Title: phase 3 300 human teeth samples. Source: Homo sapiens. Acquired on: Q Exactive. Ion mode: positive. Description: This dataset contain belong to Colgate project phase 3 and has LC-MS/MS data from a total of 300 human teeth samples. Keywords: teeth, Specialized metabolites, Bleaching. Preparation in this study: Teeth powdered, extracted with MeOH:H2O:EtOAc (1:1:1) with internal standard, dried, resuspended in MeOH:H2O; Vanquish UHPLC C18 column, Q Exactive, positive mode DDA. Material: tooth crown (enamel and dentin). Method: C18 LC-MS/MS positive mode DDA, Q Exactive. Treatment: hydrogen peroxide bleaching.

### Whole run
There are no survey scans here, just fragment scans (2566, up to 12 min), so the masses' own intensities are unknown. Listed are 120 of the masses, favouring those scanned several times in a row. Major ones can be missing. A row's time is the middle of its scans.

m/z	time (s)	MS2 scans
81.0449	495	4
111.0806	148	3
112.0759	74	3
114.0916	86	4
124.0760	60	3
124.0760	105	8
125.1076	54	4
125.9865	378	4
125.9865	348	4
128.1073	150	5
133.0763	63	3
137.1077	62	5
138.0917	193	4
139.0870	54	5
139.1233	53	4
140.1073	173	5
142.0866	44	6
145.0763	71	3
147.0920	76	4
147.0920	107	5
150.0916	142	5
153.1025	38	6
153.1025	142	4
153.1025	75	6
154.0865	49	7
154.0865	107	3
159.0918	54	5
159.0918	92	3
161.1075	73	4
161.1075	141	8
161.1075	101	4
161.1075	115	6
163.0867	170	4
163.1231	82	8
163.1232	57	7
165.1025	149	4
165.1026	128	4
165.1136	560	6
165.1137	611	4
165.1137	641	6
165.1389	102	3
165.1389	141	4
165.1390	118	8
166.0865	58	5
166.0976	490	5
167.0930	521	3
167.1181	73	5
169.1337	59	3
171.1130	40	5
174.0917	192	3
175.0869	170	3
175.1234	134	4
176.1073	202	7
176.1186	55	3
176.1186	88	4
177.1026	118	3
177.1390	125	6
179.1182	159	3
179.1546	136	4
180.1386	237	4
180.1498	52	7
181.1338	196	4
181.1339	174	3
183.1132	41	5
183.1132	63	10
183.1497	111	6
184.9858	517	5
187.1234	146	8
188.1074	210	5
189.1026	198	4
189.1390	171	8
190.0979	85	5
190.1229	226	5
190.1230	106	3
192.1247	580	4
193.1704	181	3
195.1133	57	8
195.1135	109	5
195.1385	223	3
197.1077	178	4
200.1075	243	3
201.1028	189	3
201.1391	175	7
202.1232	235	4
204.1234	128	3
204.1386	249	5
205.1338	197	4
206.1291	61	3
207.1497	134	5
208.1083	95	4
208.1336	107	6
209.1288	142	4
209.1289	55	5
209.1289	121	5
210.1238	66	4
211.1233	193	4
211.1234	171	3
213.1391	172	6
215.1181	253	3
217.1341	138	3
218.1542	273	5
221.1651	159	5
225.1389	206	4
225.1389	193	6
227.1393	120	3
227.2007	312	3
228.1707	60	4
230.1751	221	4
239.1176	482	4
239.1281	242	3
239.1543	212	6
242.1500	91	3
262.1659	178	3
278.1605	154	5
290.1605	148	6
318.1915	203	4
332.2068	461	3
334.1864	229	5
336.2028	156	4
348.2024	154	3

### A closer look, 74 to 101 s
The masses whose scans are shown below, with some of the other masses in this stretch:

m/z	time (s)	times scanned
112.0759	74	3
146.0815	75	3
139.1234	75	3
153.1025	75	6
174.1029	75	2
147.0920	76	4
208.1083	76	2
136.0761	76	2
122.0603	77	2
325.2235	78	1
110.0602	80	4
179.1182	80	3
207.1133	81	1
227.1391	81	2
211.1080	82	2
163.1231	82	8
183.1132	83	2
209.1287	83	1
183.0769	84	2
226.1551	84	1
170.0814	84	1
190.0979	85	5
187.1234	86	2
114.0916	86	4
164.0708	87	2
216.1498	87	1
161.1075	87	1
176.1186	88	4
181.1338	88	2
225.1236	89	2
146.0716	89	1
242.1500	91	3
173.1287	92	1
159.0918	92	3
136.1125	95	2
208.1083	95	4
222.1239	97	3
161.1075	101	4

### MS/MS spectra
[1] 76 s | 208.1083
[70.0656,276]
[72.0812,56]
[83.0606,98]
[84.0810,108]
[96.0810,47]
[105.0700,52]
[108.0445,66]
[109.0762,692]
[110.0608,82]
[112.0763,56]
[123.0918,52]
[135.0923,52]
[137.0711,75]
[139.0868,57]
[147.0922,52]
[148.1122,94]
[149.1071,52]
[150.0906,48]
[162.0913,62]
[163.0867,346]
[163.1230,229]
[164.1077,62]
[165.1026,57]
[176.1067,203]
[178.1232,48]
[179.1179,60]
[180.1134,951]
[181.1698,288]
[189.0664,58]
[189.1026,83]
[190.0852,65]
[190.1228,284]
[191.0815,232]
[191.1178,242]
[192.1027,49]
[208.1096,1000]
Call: Ion formula C10H14N3O2+; adduct and structure open.
Peaks:
m/z 208.1096 precursor
m/z 191.0815 C10H11N2O2+ loss of NH3
m/z 180.1134 C9H14N3O+ loss of CO
m/z 165.1026 C9H13N2O+ loss of HNCO
m/z 163.0867 C9H11N2O+ loss of CH3NO
m/z 149.1071 C9H13N2+ loss of CHNO2
m/z 147.0922 C9H11N2+ loss of CH3NO2
m/z 139.0868 C7H11N2O+ loss of C3H3NO
m/z 137.0711 C7H9N2O+ loss of C3H5NO
m/z 135.0923 C8H11N2+ loss of C2H3NO2
m/z 123.0918 C7H11N2+ loss of C3H3NO2
m/z 112.0763 C6H10NO+ loss of C4H4N2O
m/z 110.0608 C6H8NO+ loss of C4H6N2O
m/z 109.0762 C6H9N2+ loss of C4H5NO2
m/z 108.0445 C6H6NO+
m/z 105.0700 C8H9+
m/z 96.0810 C6H10N+
m/z 84.0810 C5H10N+
m/z 83.0606 C4H7N2+
m/z 72.0812 C4H10N+
m/z 70.0656 C4H8N+

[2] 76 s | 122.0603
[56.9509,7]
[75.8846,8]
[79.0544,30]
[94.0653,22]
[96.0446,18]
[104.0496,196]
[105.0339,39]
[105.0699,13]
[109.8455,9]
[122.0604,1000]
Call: Ion formula C7H8NO+; adduct and structure open.
Peaks:
m/z 122.0604 precursor
m/z 105.0339 C7H5O+ loss of NH3
m/z 104.0496 C7H6N+ loss of H2O
m/z 96.0446 C5H6NO+ loss of C2H2
m/z 94.0653 C6H8N+ loss of CO
m/z 79.0544 C6H7+ loss of HNCO

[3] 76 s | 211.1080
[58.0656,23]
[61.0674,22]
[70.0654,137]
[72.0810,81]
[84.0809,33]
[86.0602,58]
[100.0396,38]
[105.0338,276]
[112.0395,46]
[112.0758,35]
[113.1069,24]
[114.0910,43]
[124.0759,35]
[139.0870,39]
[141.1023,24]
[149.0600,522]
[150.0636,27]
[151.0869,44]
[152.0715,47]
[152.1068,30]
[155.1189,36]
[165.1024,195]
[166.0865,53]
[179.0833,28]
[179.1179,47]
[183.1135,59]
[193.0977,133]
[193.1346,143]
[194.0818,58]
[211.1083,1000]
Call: Ion C10H15N2O3+, likely [M+H]+ of C10H14N2O3; structure open.
Peaks:
m/z 211.1083 precursor
m/z 194.0818 C10H12NO3+ loss of NH3
m/z 193.0977 C10H13N2O2+ loss of H2O
m/z 183.1135 C9H15N2O2+ loss of CO
m/z 166.0865 C9H12NO2+ loss of CH3NO
m/z 165.1024 C9H13N2O+ loss of CH2O2
m/z 155.1189 C8H15N2O+ loss of C2O2
m/z 152.1068 C9H14NO+ loss of CHNO2
m/z 152.0715 C8H10NO2+ loss of C2H5NO
m/z 151.0869 C8H11N2O+ loss of C2H4O2
m/z 149.0600 C9H9O2+ loss of CH6N2O
m/z 141.1023 C7H13N2O+ loss of C3H2O2
m/z 139.0870 C7H11N2O+ loss of C3H4O2
m/z 124.0759 C7H10NO+ loss of C3H5NO2
m/z 114.0910 C6H12NO+ loss of C4H3NO2
m/z 113.1069 C6H13N2+ loss of C4H2O3
m/z 112.0758 C6H10NO+ loss of C4H5NO2
m/z 112.0395 C5H6NO2+ loss of C5H9NO
m/z 105.0338 C7H5O+
m/z 100.0396 C4H6NO2+
m/z 86.0602 C4H8NO+
m/z 84.0809 C5H10N+
m/z 72.0810 C4H10N+
m/z 70.0654 C4H8N+
m/z 58.0656 C3H8N+

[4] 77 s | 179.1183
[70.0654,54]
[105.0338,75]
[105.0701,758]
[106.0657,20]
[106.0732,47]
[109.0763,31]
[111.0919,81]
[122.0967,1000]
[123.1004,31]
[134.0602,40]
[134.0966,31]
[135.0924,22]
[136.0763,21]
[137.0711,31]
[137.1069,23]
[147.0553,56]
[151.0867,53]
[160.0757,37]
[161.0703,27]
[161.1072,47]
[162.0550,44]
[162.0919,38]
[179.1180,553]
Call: Ion formula C10H15N2O+; adduct and structure open.
Peaks:
m/z 179.1180 precursor
m/z 161.1072 C10H13N2+ loss of H2O
m/z 151.0867 C8H11N2O+ loss of C2H4
m/z 122.0967 C8H12N+ loss of C2H3NO
m/z 111.0919 C6H11N2+ loss of C4H4O
m/z 105.0701 C8H9+ loss of C2H6N2O
m/z 105.0338 C7H5O+ loss of C3H10N2
m/z 70.0654 C4H8N+

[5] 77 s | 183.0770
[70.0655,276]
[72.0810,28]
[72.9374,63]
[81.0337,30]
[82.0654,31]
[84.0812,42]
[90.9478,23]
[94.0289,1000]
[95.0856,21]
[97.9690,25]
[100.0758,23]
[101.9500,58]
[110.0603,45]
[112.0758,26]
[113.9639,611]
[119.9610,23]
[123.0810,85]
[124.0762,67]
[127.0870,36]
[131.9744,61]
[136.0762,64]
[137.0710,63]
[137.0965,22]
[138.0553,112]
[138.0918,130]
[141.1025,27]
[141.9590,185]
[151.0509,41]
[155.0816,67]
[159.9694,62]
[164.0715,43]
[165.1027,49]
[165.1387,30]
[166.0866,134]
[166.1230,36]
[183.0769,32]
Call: Ion C8H11N2O3+, likely [M+H]+ of C8H10N2O3; structure open. Likely class: Carboxylic acids and derivatives.
Peaks:
m/z 183.0769 precursor
m/z 155.0816 C7H11N2O2+ loss of CO
m/z 151.0509 C7H7N2O2+ loss of CH4O
m/z 138.0553 C7H8NO2+ loss of CH3NO
m/z 137.0710 C7H9N2O+ loss of CH2O2
m/z 124.0762 C7H10NO+ loss of CHNO2
m/z 110.0603 C6H8NO+ loss of C2H3NO2
m/z 94.0289 C5H4NO+ loss of C3H7NO2
m/z 84.0812 C5H10N+ loss of C3HNO3
m/z 70.0655 C4H8N+
Structure candidates for C8H10N2O3 [M+H]+, most likely first:
2-(1H-pyrrole-2-carbonylamino)propanoic acid, CC(NC(=O)c1ccc[nH]1)C(=O)O (0.14)
something else (0.86)

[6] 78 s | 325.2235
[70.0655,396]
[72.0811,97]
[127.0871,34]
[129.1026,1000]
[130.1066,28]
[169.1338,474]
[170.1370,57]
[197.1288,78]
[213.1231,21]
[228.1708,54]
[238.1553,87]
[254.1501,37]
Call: Ion C16H29N4O3+, likely [M+H]+ of C16H28N4O3; structure open.
Peaks:
m/z 238.1553 C12H20N3O2+ loss of C4H9NO
m/z 228.1708 C11H22N3O2+ loss of C5H7NO
m/z 197.1288 C10H17N2O2+
m/z 169.1338 C9H17N2O+
m/z 129.1026 C6H13N2O+
m/z 72.0811 C4H10N+
m/z 70.0655 C4H8N+
Structure candidates for C16H28N4O3 [M+H]+, most likely first:
CC(C)C(NC(=O)C1CCCN1)C(=O)NCC(=O)N1CCCC1 (in silico) (0.15)
something else (0.85)

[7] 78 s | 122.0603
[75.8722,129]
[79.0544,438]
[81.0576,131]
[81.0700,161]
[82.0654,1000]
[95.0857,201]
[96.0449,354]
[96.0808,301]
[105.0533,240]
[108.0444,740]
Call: Ion formula C7H8NO+; adduct and structure open.
Peaks:
m/z 108.0444 C6H6NO+ loss of CH2
m/z 96.0449 C5H6NO+ loss of C2H2
m/z 79.0544 C6H7+ loss of HNCO

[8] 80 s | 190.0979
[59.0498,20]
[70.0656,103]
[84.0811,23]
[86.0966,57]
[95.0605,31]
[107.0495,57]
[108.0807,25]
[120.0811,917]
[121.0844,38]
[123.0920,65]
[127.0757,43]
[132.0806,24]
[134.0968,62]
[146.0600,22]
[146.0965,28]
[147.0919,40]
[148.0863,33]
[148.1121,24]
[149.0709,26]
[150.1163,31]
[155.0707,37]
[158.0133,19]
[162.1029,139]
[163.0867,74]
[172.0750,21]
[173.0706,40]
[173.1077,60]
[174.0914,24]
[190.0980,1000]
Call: Ion formula C10H12N3O+; adduct and structure open.
Peaks:
m/z 190.0980 precursor
m/z 173.0706 C10H9N2O+ loss of NH3
m/z 163.0867 C9H11N2O+ loss of HCN
m/z 162.1029 C9H12N3+ loss of CO
m/z 147.0919 C9H11N2+ loss of HNCO
m/z 134.0968 C9H12N+ loss of CN2O
m/z 123.0920 C7H11N2+ loss of C3HNO
m/z 120.0811 C8H10N+ loss of C2H2N2O
m/z 107.0495 C7H7O+ loss of C3H5N3
m/z 70.0656 C4H8N+

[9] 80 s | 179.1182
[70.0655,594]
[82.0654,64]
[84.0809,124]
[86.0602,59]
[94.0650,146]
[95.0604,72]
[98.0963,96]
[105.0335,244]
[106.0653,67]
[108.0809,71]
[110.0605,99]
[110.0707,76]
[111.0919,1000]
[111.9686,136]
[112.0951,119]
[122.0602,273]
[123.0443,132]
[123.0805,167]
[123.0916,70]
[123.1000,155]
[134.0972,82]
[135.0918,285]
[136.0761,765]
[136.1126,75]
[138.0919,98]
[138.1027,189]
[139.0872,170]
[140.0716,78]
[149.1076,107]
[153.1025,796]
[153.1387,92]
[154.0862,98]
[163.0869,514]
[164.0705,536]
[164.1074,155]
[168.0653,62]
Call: Ion formula C10H15N2O+; adduct and structure open.
Peaks:
m/z 163.0869 C9H11N2O+ loss of CH4
m/z 153.1025 C8H13N2O+ loss of C2H2
m/z 149.1076 C9H13N2+ loss of CH2O
m/z 139.0872 C7H11N2O+ loss of C3H4
m/z 138.0919 C8H12NO+ loss of C2H3N
m/z 136.1126 C9H14N+ loss of HNCO
m/z 136.0761 C8H10NO+ loss of C2H5N
m/z 135.0918 C8H11N2+ loss of C2H4O
m/z 134.0972 C9H12N+ loss of CH3NO
m/z 123.0916 C7H11N2+ loss of C3H4O
m/z 123.0805 C8H11O+ loss of C2H4N2
m/z 122.0602 C7H8NO+ loss of C3H7N
m/z 111.0919 C6H11N2+ loss of C4H4O
m/z 110.0605 C6H8NO+ loss of C4H7N
m/z 108.0809 C7H10N+ loss of C3H5NO
m/z 106.0653 C7H8N+ loss of C3H7NO
m/z 105.0335 C7H5O+ loss of C3H10N2
m/z 98.0963 C6H12N+ loss of C4H3NO
m/z 95.0604 C5H7N2+ loss of C5H8O
m/z 94.0650 C6H8N+ loss of C4H7NO
m/z 86.0602 C4H8NO+ loss of C6H7N
m/z 84.0809 C5H10N+ loss of C5H5NO
m/z 82.0654 C5H8N+ loss of C5H7NO
m/z 70.0655 C4H8N+

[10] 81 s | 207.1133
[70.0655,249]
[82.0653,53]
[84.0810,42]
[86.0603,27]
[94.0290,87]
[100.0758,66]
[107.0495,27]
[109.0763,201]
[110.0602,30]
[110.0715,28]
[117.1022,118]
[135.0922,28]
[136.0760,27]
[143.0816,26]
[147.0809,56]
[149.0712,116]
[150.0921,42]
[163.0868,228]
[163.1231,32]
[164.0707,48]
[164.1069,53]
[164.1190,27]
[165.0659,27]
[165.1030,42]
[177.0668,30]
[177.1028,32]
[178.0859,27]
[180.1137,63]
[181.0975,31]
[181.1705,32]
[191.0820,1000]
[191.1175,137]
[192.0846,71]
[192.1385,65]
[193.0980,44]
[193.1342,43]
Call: Ion formula C11H15N2O2+; adduct and structure open.
Peaks:
m/z 193.0980 C10H13N2O2+ loss of CH2
m/z 191.0820 C10H11N2O2+ loss of CH4
m/z 165.1030 C9H13N2O+ loss of C2H2O
m/z 164.1069 C10H14NO+ loss of HNCO
m/z 164.0707 C9H10NO2+ loss of C2H5N
m/z 163.0868 C9H11N2O+ loss of C2H4O
m/z 150.0921 C9H12NO+ loss of C2H3NO
m/z 149.0712 C8H9N2O+ loss of C3H6O
m/z 147.0809 C10H11O+ loss of CH4N2O
m/z 109.0763 C6H9N2+ loss of C5H6O2
m/z 100.0758 C5H10NO+
m/z 94.0290 C5H4NO+
m/z 84.0810 C5H10N+
m/z 82.0653 C5H8N+
m/z 70.0655 C4H8N+

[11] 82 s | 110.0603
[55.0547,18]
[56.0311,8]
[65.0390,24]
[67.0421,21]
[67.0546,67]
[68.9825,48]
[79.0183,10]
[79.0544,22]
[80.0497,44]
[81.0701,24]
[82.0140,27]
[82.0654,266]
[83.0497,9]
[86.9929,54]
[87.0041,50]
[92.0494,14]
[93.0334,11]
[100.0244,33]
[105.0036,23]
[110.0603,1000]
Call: Ion formula C6H8NO+; adduct and structure open.
Peaks:
m/z 110.0603 precursor
m/z 93.0334 C6H5O+ loss of NH3
m/z 92.0494 C6H6N+ loss of H2O
m/z 82.0654 C5H8N+ loss of CO
m/z 80.0497 C5H6N+ loss of CH2O
m/z 67.0546 C5H7+ loss of HNCO
m/z 65.0390 C5H5+ loss of CH3NO
m/z 55.0547 C4H7+ loss of C2HNO

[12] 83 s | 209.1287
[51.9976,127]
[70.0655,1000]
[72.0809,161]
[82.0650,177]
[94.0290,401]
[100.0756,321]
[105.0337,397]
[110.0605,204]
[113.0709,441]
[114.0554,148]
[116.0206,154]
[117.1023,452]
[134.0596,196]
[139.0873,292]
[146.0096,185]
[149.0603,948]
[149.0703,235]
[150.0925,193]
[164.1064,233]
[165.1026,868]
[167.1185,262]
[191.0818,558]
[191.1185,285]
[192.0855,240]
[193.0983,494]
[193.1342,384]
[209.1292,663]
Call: Ion formula C11H17N2O2+; adduct and structure open.
Peaks:
m/z 209.1292 precursor
m/z 193.0983 C10H13N2O2+ loss of CH4
m/z 191.1185 C11H15N2O+ loss of H2O
m/z 167.1185 C9H15N2O+ loss of C2H2O
m/z 165.1026 C9H13N2O+ loss of C2H4O
m/z 164.1064 C10H14NO+ loss of CH3NO
m/z 150.0925 C9H12NO+ loss of C2H5NO
m/z 149.0703 C8H9N2O+ loss of C3H8O
m/z 149.0603 C9H9O2+ loss of C2H8N2
m/z 139.0873 C7H11N2O+ loss of C4H6O
m/z 134.0596 C8H8NO+ loss of C3H9NO
m/z 117.1023 C5H13N2O+ loss of C6H4O
m/z 114.0554 C5H8NO2+ loss of C6H9N
m/z 113.0709 C5H9N2O+ loss of C6H8O
m/z 110.0605 C6H8NO+ loss of C5H9NO
m/z 105.0337 C7H5O+
m/z 100.0756 C5H10NO+
m/z 94.0290 C5H4NO+
m/z 82.0650 C5H8N+
m/z 72.0809 C4H10N+
m/z 70.0655 C4H8N+

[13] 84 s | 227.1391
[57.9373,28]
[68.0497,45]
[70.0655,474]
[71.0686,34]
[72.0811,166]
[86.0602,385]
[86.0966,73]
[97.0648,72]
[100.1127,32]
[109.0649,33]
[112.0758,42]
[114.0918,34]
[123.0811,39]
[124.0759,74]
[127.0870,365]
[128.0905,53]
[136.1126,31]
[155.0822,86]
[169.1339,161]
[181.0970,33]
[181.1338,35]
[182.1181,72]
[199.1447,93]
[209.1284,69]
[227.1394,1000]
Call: Ion C11H19N2O3+, likely [M+H]+ of C11H18N2O3; structure open. Likely class: Carboxylic acids and derivatives.
Peaks:
m/z 227.1394 precursor
m/z 209.1284 C11H17N2O2+ loss of H2O
m/z 199.1447 C10H19N2O2+ loss of CO
m/z 182.1181 C10H16NO2+ loss of CH3NO
m/z 181.1338 C10H17N2O+ loss of CH2O2
m/z 181.0970 C9H13N2O2+ loss of C2H6O
m/z 169.1339 C9H17N2O+ loss of C2H2O2
m/z 155.0822 C7H11N2O2+ loss of C4H8O
m/z 136.1126 C9H14N+ loss of C2H5NO3
m/z 127.0870 C6H11N2O+
m/z 124.0759 C7H10NO+
m/z 123.0811 C8H11O+
m/z 114.0918 C6H12NO+
m/z 112.0758 C6H10NO+
m/z 109.0649 C7H9O+
m/z 100.1127 C6H14N+
m/z 97.0648 C6H9O+
m/z 86.0966 C5H12N+
m/z 86.0602 C4H8NO+
m/z 72.0811 C4H10N+
m/z 70.0655 C4H8N+
m/z 68.0497 C4H6N+

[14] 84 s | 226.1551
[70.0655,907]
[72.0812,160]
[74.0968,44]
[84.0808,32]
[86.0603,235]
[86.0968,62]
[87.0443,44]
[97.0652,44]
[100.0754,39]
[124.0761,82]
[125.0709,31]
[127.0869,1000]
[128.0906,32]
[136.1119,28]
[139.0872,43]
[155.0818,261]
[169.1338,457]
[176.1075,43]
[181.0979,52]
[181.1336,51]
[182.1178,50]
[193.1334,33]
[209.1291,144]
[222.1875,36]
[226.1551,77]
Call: Ion formula C11H20N3O2+; adduct and structure open.
Peaks:
m/z 226.1551 precursor
m/z 209.1291 C11H17N2O2+ loss of NH3
m/z 182.1178 C10H16NO2+ loss of CH4N2
m/z 181.1336 C10H17N2O+ loss of CH3NO
m/z 181.0979 C9H13N2O2+ loss of C2H7N
m/z 169.1338 C9H17N2O+ loss of C2H3NO
m/z 155.0818 C7H11N2O2+ loss of C4H9N
m/z 139.0872 C7H11N2O+ loss of C4H9NO
m/z 127.0869 C6H11N2O+ loss of C5H9NO
m/z 124.0761 C7H10NO+
m/z 97.0652 C6H9O+
m/z 87.0443 C4H7O2+
m/z 86.0968 C5H12N+
m/z 86.0603 C4H8NO+
m/z 74.0968 C4H12N+
m/z 72.0812 C4H10N+
m/z 70.0655 C4H8N+

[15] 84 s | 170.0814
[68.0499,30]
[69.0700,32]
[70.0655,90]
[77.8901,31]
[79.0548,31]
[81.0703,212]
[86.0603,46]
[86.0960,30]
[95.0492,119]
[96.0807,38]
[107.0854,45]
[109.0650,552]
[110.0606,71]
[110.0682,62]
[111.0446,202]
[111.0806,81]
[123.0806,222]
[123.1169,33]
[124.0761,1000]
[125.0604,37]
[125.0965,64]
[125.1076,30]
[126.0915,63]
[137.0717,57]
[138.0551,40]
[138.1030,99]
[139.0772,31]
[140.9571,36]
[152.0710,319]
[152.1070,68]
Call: Ion C8H12NO3+, likely [M+H]+ of C8H11NO3; structure open.
Peaks:
m/z 152.0710 C8H10NO2+ loss of H2O
m/z 126.0915 C7H12NO+ loss of CO2
m/z 124.0761 C7H10NO+ loss of CH2O2
m/z 111.0806 C7H11O+ loss of CHNO2
m/z 111.0446 C6H7O2+ loss of C2H5NO
m/z 110.0606 C6H8NO+ loss of C2H4O2
m/z 109.0650 C7H9O+ loss of CH3NO2
m/z 95.0492 C6H7O+ loss of C2H5NO2
m/z 86.0603 C4H8NO+ loss of C4H4O2
m/z 81.0703 C6H9+ loss of C2H3NO3
m/z 70.0655 C4H8N+

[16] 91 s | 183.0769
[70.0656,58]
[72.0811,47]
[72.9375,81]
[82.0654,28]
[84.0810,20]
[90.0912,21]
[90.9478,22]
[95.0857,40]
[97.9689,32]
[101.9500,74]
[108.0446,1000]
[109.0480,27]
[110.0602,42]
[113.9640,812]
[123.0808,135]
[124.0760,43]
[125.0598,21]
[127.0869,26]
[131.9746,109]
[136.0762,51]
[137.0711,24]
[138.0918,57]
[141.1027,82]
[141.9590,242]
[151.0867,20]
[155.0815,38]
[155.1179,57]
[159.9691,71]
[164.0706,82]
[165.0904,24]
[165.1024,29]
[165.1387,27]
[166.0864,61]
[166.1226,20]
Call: Ion C8H11N2O3+, likely [M+H]+ of C8H10N2O3; structure open.

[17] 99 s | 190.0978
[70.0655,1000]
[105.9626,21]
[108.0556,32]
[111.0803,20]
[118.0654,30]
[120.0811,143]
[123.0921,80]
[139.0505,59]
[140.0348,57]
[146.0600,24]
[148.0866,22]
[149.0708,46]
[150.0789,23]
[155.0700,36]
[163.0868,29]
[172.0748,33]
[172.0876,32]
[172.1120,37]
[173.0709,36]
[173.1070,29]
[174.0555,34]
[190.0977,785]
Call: Tentative composition C10H12N3O+.
Peaks:
m/z 190.0977 precursor
m/z 149.0708 C8H9N2O+ loss of C2H3N
m/z 123.0921 C7H11N2+ loss of C3HNO
m/z 120.0811 C8H10N+ loss of C2H2N2O
m/z 70.0655 C4H8N+

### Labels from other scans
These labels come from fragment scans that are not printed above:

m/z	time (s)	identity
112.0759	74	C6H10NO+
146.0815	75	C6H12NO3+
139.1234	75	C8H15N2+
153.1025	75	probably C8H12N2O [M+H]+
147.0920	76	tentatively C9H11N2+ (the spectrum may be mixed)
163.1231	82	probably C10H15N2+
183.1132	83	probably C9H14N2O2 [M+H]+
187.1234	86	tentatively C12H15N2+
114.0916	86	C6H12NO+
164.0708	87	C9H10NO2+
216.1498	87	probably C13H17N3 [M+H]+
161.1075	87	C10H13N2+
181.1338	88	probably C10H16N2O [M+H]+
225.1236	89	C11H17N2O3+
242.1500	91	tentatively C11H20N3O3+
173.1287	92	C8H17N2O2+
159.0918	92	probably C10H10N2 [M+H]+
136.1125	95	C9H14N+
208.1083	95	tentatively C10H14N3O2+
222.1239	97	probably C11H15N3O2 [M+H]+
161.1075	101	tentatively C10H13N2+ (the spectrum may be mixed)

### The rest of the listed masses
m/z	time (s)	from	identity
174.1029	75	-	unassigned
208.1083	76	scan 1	C10H14N3O2+
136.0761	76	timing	probably [M+H-NH3]+ of the molecule that gives 153.1025 (C8H12N2O)
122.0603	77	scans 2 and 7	C7H8NO+
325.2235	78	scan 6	probably C16H28N4O3 [M+H]+
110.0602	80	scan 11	C6H8NO+
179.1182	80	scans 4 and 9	C10H15N2O+
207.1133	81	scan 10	C11H15N2O2+
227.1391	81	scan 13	probably C11H18N2O3 [M+H]+
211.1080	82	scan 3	probably C10H14N2O3 [M+H]+
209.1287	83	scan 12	C11H17N2O2+
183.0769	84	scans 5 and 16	probably C8H10N2O3 [M+H]+
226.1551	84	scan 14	C11H20N3O2+
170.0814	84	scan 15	probably C8H11NO3 [M+H]+
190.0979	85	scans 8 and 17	C10H12N3O+
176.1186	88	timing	probably [M+NH4]+ of the molecule that gives 159.0918 (C10H10N2)
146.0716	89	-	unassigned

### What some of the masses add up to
- At 75 s, 2 masses probably come from one molecule, C8H12N2O: 153.1025 [M+H]+ and 136.0761 [M+H-NH3]+.
- At 92 s, 2 masses probably come from one molecule, C10H10N2: 159.0918 [M+H]+ and 176.1186 [M+NH4]+.